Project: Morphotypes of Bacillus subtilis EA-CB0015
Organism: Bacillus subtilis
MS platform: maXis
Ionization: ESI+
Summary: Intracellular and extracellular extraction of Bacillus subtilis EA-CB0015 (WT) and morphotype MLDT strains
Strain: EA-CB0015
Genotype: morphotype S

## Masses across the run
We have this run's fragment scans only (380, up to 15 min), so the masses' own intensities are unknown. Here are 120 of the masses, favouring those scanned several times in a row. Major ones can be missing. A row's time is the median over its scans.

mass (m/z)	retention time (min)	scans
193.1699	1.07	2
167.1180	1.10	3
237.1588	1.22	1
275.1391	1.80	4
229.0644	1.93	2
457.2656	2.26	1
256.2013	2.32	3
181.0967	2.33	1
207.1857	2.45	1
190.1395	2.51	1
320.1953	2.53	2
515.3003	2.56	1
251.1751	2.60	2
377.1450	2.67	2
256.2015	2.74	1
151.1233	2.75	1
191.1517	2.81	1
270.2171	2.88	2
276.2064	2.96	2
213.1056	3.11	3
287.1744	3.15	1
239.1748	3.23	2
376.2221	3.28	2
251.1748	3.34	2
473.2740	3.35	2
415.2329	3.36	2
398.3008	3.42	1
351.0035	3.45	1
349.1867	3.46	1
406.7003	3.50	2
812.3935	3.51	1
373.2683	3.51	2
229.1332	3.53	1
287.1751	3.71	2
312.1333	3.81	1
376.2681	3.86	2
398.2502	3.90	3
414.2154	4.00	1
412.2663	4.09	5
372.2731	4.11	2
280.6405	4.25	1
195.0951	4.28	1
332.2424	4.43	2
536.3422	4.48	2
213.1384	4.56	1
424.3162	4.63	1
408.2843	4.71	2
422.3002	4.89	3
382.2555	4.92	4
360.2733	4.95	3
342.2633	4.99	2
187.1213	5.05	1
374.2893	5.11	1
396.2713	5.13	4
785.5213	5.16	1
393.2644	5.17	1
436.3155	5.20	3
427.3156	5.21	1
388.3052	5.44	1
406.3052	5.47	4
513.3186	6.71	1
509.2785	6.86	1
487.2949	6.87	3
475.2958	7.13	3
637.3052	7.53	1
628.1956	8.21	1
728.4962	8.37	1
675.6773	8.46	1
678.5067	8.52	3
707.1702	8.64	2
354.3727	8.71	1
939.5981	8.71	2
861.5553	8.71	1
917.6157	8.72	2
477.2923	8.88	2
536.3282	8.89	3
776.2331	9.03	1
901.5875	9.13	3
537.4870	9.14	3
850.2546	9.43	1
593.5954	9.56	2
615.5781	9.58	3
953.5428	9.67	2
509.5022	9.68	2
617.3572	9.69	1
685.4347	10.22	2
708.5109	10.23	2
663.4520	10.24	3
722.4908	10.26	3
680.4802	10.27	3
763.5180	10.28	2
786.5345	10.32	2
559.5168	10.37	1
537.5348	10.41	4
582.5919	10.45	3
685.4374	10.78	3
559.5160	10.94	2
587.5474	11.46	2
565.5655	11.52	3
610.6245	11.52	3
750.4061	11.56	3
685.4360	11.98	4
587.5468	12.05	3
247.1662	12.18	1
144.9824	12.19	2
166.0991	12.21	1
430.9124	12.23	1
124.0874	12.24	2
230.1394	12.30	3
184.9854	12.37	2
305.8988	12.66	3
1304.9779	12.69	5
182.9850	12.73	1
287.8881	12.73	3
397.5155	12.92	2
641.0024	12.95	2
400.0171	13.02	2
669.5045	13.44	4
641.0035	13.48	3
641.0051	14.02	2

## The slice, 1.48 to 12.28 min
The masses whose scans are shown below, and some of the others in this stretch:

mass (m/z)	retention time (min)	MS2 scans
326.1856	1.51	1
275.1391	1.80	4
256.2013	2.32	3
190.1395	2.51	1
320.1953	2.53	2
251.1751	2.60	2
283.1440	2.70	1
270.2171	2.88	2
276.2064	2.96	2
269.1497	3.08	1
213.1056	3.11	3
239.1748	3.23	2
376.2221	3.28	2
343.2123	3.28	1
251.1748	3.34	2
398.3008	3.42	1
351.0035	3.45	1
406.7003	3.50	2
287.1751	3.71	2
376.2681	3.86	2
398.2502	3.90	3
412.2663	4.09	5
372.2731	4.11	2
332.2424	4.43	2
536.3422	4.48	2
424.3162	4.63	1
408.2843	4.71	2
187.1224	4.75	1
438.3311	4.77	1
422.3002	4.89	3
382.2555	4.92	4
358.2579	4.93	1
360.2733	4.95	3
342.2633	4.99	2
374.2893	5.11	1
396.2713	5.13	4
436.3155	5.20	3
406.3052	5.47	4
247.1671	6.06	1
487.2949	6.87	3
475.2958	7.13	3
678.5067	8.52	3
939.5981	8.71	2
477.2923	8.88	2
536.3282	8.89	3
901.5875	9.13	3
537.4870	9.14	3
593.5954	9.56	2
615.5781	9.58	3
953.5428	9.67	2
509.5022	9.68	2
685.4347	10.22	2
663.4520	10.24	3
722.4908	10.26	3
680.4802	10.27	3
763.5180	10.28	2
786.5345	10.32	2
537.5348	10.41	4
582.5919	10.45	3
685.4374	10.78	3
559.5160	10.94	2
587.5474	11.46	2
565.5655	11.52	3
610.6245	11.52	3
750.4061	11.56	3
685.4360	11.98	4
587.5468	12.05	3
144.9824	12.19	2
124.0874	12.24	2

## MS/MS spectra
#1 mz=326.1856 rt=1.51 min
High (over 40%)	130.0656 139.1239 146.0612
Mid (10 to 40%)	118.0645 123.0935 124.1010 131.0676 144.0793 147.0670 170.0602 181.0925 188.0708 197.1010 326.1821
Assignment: Best ion formula, uncertain: C19H24N3O2+. Estimated probability 0.60.
Peak assignments:
- 118.0645 C8H8N+
- 123.0935 C7H11N2+
- 130.0656 C9H8N+
- 139.1239 C8H15N2+
- 146.0612 C9H8NO+
- 170.0602 C11H8NO+
- 188.0708 C11H10NO2+

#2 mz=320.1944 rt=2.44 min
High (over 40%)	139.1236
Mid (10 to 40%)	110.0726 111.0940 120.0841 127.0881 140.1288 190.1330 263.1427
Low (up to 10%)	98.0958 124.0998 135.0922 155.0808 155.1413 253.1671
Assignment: By mass alone: 139.1236 C8H15N2+, 127.0881 C6H11N2O+, 98.0958 C6H12N+. No confident formula. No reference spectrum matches.

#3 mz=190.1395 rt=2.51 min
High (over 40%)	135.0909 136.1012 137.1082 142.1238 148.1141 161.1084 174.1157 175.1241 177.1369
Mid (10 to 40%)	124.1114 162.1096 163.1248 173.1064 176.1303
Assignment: Mass differences fit C2H4 to 162.1096. No confident formula. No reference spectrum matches.

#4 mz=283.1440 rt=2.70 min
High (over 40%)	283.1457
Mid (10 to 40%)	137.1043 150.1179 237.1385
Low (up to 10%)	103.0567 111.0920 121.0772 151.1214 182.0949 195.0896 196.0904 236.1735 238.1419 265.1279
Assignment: Mass differences fit CH2O2 to 237.1385. By mass alone: 111.0920 C6H11N2+. No confident formula. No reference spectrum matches.

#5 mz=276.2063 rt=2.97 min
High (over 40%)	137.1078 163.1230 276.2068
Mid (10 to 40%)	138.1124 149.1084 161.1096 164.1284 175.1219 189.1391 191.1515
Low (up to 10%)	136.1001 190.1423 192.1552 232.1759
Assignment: Best ion formula, uncertain: C16H26N3O+. Estimated probability 0.75.
Peak assignments:
- 137.1078 C8H13N2+
- 149.1084 C9H13N2+
- 163.1230 C10H15N2+
- 175.1219 C11H15N2+
- 189.1391 C12H17N2+ loss of C4H9NO
- 276.2068 C16H26N3O+ (precursor)

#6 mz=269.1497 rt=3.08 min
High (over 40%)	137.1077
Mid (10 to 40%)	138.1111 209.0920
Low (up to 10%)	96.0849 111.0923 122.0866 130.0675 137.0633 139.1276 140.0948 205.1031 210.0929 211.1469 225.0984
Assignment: Mass differences fit C5H8O4 to 137.1077. By mass alone: 137.1077 C8H13N2+. Candidate ion formulas, none certain: C13H21N2O4+ 0.31. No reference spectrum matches.

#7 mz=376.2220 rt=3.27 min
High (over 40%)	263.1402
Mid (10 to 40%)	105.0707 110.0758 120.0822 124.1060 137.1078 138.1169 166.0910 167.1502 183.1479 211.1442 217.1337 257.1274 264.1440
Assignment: Best ion formula, uncertain: C20H30N3O4+. Estimated probability 0.50.
Peak assignments:
- 105.0707 C8H9+
- 120.0822 C8H10N+
- 137.1078 C8H13N2+
- 211.1442 C11H19N2O2+
- 217.1337 C13H17N2O+
- 257.1274 C15H17N2O2+
- 263.1402 C14H19N2O3+
Ranked candidates for C20H29N3O4 [M+H]+:
- 20% Ile-Pro-Phe, CCC(C)C(N)C(=O)N1CCCC1C(=O)NC(Cc1ccccc1)C(=O)O
- 6% Leu-Pro-Phe, CC(C)CC(N)C(=O)N1CCCC1C(=O)NC(Cc1ccccc1)C(=O)O
- 5% Phe-Pro-Ile, CCC(C)C(NC(=O)C1CCCN1C(=O)C(N)Cc1ccccc1)C(=O)O
- 69% other

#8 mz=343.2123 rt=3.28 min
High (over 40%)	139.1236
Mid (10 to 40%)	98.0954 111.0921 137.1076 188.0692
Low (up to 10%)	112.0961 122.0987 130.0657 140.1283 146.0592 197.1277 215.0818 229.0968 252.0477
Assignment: By mass alone: 139.1236 C8H15N2+, 137.1076 C8H13N2+, 130.0657 C9H8N+, 111.0921 C6H11N2+, 98.0954 C6H12N+. Candidate ion formulas, none certain: C19H27N4O2+ 0.31. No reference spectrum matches.

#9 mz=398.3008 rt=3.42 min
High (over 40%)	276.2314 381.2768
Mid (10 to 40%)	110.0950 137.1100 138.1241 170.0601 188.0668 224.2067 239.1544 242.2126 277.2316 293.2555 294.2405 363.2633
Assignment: Best ion formula, uncertain: C21H40N3O4+. Estimated probability 0.72.
Peak assignments:
- 170.0601 C11H8NO+
- 188.0668 C6H10N3O4+
- 242.2126 C14H28NO2+
- 294.2405 C13H32N3O4+
- 363.2633 C21H35N2O3+ loss of H2O + NH3
- 381.2768 C21H37N2O4+ loss of NH3

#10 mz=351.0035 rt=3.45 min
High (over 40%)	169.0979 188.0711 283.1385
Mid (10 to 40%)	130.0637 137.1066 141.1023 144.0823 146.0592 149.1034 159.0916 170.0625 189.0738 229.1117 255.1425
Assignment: By mass alone: 144.0823 C10H10N+. No confident formula. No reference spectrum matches.

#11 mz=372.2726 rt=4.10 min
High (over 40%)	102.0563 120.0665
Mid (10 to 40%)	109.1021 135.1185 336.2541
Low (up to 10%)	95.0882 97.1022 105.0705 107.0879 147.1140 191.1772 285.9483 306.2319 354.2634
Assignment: C20H38NO5+; most likely C20H37NO5 as [M+H]+. No structure assigned. Estimated probability 0.80.
Peak assignments:
- 97.1022 C7H13+
- 102.0563 C4H8NO2+
- 105.0705 C8H9+
- 109.1021 C8H13+
- 120.0665 C4H10NO3+
- 135.1185 C10H15+
- 336.2541 C20H34NO3+ loss of 2 H2O
- 354.2634 C20H36NO4+ loss of H2O

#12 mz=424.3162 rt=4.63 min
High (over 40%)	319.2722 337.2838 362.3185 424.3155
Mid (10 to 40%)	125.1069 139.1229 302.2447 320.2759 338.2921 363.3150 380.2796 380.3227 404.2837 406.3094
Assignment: Mass differences fit H2O to 406.3094. Candidate ion formulas, none certain: C23H42N3O4+ 0.80. Top candidate: [M+H]+ of C23H41N3O4. Under C23H42N3O4+: assigned product ions: 406.3094 C23H40N3O3+, 380.2796 C22H38NO4+, 362.3185 C22H40N3O+, 337.2838 C20H37N2O2+, 302.2447 C15H32N3O3+, 139.1229 C8H15N2+, 125.1069 C7H13N2+. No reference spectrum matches.

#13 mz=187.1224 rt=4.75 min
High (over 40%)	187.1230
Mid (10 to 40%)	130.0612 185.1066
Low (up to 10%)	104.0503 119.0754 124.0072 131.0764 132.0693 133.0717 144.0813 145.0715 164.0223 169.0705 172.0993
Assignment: C12H15N2+; most likely C12H14N2 as [M+H]+. No structure assigned.

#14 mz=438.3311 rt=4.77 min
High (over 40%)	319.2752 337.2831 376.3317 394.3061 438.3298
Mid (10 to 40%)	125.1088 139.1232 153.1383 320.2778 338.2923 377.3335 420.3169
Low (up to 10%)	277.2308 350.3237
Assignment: Candidate ion formulas, none certain: C24H44N3O4+ 0.88. Top candidate: [M+H]+ of C24H43N3O4. Under C24H44N3O4+: fragments: 394.3061 C22H40N3O3+, 376.3317 C23H42N3O+, 337.2831 C20H37N2O2+, 319.2752 C20H35N2O+, 277.2308 C17H29N2O+, 153.1383 C9H17N2+, 139.1232 C8H15N2+, 125.1088 C7H13N2+. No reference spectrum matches.

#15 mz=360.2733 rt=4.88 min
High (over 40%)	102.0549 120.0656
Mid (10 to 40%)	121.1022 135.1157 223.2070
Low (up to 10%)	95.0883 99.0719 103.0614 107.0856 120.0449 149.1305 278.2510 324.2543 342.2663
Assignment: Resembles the [M+H]+ spectrum of FA 15:1 amide of threonine (m/z 342.2639); the precursor differs by +H2O. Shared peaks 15, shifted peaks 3. That gives C19H38NO5+. Probably water added: a hydrated form, or a less dehydrated ion of the same compound; the site is not known. The formula is firmer than the structure.
Peak assignments:
- 102.0549 C4H8NO2+
- 107.0856 C8H11+
- 120.0656 C4H10NO3+
- 121.1022 C9H13+
- 223.2070 C15H27O+
- 278.2510 C18H32NO+
- 324.2543 C19H34NO3+ loss of 2 H2O
- 342.2663 C19H36NO4+ loss of H2O

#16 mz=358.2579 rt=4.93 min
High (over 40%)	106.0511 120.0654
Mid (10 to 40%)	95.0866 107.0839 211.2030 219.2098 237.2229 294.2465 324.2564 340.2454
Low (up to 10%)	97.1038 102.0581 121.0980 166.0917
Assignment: C19H36NO5+; most likely C19H35NO5 as [M+H]+. No structure assigned. Estimated probability 0.83. Class: Carboxylic acids and derivatives.
Peak assignments:
- 95.0866 C7H11+
- 106.0511 C3H8NO3+
- 120.0654 C4H10NO3+
- 219.2098 C16H27+
- 237.2229 C16H29O+

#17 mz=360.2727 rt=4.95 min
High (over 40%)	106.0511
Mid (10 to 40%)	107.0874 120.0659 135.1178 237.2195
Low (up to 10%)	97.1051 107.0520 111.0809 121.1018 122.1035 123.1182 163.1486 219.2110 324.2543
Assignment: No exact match. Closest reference: FA 16:1 amide of serine ([M+H]+ 342.2639), shifted by +18.0106 (+H2O). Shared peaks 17, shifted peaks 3. Ion formula C19H38NO5+. The scaffold is a hypothesis.
Peak assignments:
- 106.0511 C3H8NO3+
- 111.0809 C7H11O+
- 121.1018 C9H13+
- 123.1182 C9H15+
- 135.1178 C10H15+
- 163.1486 C12H19+
- 219.2110 C16H27+
- 324.2543 C19H34NO3+ loss of 2 H2O

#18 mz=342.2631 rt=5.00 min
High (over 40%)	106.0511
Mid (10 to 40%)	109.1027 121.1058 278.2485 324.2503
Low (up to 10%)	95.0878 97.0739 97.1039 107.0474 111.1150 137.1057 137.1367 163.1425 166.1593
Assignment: Composition C19H36NO4+; not identified further. Estimated probability 0.99. Class: Carboxylic acids and derivatives.
Peak assignments:
- 106.0511 C3H8NO3+
- 109.1027 C8H13+
- 166.1593 C11H20N+
- 278.2485 C18H32NO+ loss of CH2O2 + H2O

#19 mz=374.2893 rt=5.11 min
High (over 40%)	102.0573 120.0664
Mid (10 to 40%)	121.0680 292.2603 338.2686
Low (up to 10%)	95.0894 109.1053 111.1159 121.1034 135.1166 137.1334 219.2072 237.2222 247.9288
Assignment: C20H40NO5+; most likely C20H39NO5 as [M+H]+. No structure assigned. This scan alone may not settle the call. Estimated probability 0.75.
Peak assignments:
- 111.1159 C8H15+
- 120.0664 C4H10NO3+
- 135.1166 C10H15+
- 137.1334 C10H17+
- 237.2222 C16H29O+
- 338.2686 C20H36NO3+ loss of 2 H2O

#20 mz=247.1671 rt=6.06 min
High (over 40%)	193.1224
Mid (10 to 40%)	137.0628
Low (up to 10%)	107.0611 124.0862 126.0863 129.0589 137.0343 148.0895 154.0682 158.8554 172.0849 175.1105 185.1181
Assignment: Best ion formula, uncertain: C12H19N6+. Some main peaks are unassigned, so the spectrum may be mixed.

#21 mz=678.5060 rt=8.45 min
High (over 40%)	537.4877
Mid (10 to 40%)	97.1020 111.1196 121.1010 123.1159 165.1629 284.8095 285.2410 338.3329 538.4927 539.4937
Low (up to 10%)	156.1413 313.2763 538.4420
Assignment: Level 3: PE 31:0 | C36H72NO8P | [M+H]+.
Peak assignments:
- 97.1020 C7H13+
- 121.1010 C9H13+
- 123.1159 C9H15+
- 165.1629 C12H21+
- 285.2410 C17H33O3+
- 313.2763 C19H37O3+
- 537.4877 C34H65O4+

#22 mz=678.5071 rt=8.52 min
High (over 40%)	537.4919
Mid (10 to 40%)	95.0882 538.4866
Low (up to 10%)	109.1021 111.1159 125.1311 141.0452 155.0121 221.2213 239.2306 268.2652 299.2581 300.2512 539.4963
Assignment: Level 3: PE 31:0 | C36H72NO8P | [M+H]+.
Peak assignments:
- 109.1021 C8H13+
- 111.1159 C8H15+
- 268.2652 C17H34NO+
- 299.2581 C18H35O3+
- 537.4919 C34H65O4+
- 538.4866 C33H64NO4+

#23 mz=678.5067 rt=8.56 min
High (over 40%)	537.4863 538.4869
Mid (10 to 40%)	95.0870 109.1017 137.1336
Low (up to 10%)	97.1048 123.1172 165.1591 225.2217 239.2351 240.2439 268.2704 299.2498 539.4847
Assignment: Level 3: PE 31:0 | C36H72NO8P | [M+H]+.
Peak assignments:
- 95.0870 C7H11+
- 109.1017 C8H13+
- 123.1172 C9H15+
- 137.1336 C10H17+
- 225.2217 C15H29O+
- 537.4863 C34H65O4+
- 538.4869 C33H64NO4+

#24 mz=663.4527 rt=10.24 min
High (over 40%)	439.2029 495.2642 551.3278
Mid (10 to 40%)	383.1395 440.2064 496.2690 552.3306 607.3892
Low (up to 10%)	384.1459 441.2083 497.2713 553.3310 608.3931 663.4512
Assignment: Tris(2,4-di-tert-butylphenyl)phosphate, C42H63O4P, [M+H]+, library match (level 2). SMILES CC(C)(C)c1ccc(OP(=O)(Oc2ccc(C(C)(C)C)cc2C(C)(C)C)Oc2ccc(C(C)(C)C)cc2C(C)(C)C)c(C(C)(C)C)c1.
Peak assignments:
- 383.1395 C22H24O4P+
- 439.2029 C26H32O4P+
- 495.2642 C30H40O4P+
- 551.3278 C34H48O4P+
- 607.3892 C38H56O4P+ loss of C4H8
- 663.4512 C42H64O4P+ (precursor)

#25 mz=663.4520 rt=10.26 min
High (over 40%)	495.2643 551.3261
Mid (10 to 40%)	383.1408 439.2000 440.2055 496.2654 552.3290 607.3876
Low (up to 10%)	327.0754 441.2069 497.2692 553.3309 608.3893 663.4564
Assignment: Neutral formula C42H63O4P ([M+H]+); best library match Tris(2,4-di-tert-butylphenyl)phosphate, SMILES CC(C)(C)c1ccc(OP(=O)(Oc2ccc(C(C)(C)C)cc2C(C)(C)C)Oc2ccc(C(C)(C)C)cc2C(C)(C)C)c(C(C)(C)C)c1.
Peak assignments:
- 383.1408 C22H24O4P+
- 495.2643 C30H40O4P+
- 551.3261 C34H48O4P+
- 607.3876 C38H56O4P+ loss of C4H8
- 663.4564 C42H64O4P+ (precursor)

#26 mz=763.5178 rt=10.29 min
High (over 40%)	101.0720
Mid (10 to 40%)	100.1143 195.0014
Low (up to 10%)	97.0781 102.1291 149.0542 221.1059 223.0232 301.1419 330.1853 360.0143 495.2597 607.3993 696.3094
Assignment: By mass alone: 102.1291 C6H16N+, 101.0720 C4H9N2O+. No confident formula. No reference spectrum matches.

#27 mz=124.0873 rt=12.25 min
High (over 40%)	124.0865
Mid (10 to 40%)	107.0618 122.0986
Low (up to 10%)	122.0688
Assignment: Composition C6H10N3+; not identified further. May be an in-source fragment. Estimated probability 0.95.
Peak assignments:
- 107.0618 C6H7N2+ loss of NH3
- 124.0865 C6H10N3+ (precursor)

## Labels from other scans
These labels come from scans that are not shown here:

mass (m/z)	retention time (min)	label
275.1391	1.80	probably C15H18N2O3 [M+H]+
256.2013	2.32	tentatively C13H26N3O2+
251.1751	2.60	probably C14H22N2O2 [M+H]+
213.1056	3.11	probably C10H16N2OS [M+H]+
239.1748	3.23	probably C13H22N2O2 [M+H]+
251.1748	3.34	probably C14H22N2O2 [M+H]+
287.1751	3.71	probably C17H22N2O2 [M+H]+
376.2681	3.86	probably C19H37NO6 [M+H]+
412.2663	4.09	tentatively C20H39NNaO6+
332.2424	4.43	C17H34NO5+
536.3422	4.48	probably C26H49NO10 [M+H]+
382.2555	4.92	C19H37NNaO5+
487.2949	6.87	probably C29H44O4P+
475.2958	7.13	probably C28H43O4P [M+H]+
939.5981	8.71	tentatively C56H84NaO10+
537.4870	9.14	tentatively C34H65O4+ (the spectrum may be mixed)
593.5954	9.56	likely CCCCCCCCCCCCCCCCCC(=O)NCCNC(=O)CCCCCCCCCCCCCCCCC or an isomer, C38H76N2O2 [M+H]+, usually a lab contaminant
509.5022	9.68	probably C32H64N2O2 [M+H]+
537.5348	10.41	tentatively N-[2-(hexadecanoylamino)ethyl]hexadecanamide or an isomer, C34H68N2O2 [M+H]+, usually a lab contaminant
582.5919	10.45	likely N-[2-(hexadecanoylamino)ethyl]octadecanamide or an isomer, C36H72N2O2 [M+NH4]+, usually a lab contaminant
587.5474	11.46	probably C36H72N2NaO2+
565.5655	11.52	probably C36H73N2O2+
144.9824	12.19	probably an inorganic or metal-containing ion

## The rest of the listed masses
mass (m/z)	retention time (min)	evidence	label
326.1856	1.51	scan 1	tentatively C19H24N3O2+
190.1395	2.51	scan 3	unlabelled
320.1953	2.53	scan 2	unlabelled
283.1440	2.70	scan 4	unlabelled
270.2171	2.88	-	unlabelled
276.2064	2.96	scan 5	tentatively C16H26N3O+
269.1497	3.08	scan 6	unlabelled
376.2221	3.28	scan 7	tentatively C20H30N3O4+
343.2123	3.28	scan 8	unlabelled
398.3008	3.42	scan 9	tentatively C21H40N3O4+
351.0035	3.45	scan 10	unlabelled
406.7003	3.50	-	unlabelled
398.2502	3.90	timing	probably [M+Na]+ of the molecule that gives 376.2681 (C19H37NO6)
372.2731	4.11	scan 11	probably C20H37NO5 [M+H]+
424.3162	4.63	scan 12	unlabelled
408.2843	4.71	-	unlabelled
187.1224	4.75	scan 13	probably C12H14N2 [M+H]+
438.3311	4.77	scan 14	unlabelled
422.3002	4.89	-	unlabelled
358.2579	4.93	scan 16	probably C19H35NO5 [M+H]+
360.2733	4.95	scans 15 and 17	C19H38NO5+
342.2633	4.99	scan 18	C19H36NO4+
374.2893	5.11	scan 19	probably C20H39NO5 [M+H]+
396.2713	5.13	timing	probably [M+Na]+ of the molecule that gives 374.2893 (C20H39NO5)
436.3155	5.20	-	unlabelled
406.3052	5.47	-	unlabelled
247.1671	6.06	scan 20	tentatively C12H19N6+ (the spectrum may be mixed)
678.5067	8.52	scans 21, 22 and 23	PE 31:0, C36H72NO8P [M+H]+
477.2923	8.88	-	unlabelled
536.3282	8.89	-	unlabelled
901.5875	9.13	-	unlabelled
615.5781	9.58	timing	probably [M+Na]+ of the molecule that gives 593.5954 (C38H76N2O2), usually a lab contaminant
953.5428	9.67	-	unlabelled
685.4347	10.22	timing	probably [M+Na]+ of the molecule that gives 663.4520 (putatively Tris(2,4-di-tert-butylphenyl)phosphate), usually a lab contaminant
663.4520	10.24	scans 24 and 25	putatively Tris(2,4-di-tert-butylphenyl)phosphate, C42H63O4P [M+H]+, usually a lab contaminant
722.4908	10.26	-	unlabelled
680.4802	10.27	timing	probably [M+NH4]+ of the molecule that gives 663.4520 (putatively Tris(2,4-di-tert-butylphenyl)phosphate), usually a lab contaminant
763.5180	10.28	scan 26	unlabelled
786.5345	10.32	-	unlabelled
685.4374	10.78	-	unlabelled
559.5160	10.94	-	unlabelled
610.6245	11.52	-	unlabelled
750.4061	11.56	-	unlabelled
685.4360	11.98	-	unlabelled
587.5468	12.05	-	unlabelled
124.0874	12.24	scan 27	C6H10N3+

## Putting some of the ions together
- At 3.86 min, 2 masses probably come from one molecule, C19H37NO6: 376.2681 [M+H]+ and 398.2502 [M+Na]+.
- At 5.11 min, 2 masses probably come from one molecule, C20H39NO5: 374.2893 [M+H]+ and 396.2713 [M+Na]+.
- At 9.56 min, 2 masses probably come from one molecule, likely CCCCCCCCCCCCCCCCCC(=O)NCCNC(=O)CCCCCCCCCCCCCCCCC or an isomer (C38H76N2O2), usually a lab contaminant: 593.5954 [M+H]+ and 615.5781 [M+Na]+.
- At 10.24 min, 3 masses probably come from one molecule, putatively Tris(2,4-di-tert-butylphenyl)phosphate (C42H63O4P), usually a lab contaminant: 663.4520 [M+H]+, 685.4347 [M+Na]+ and 680.4802 [M+NH4]+.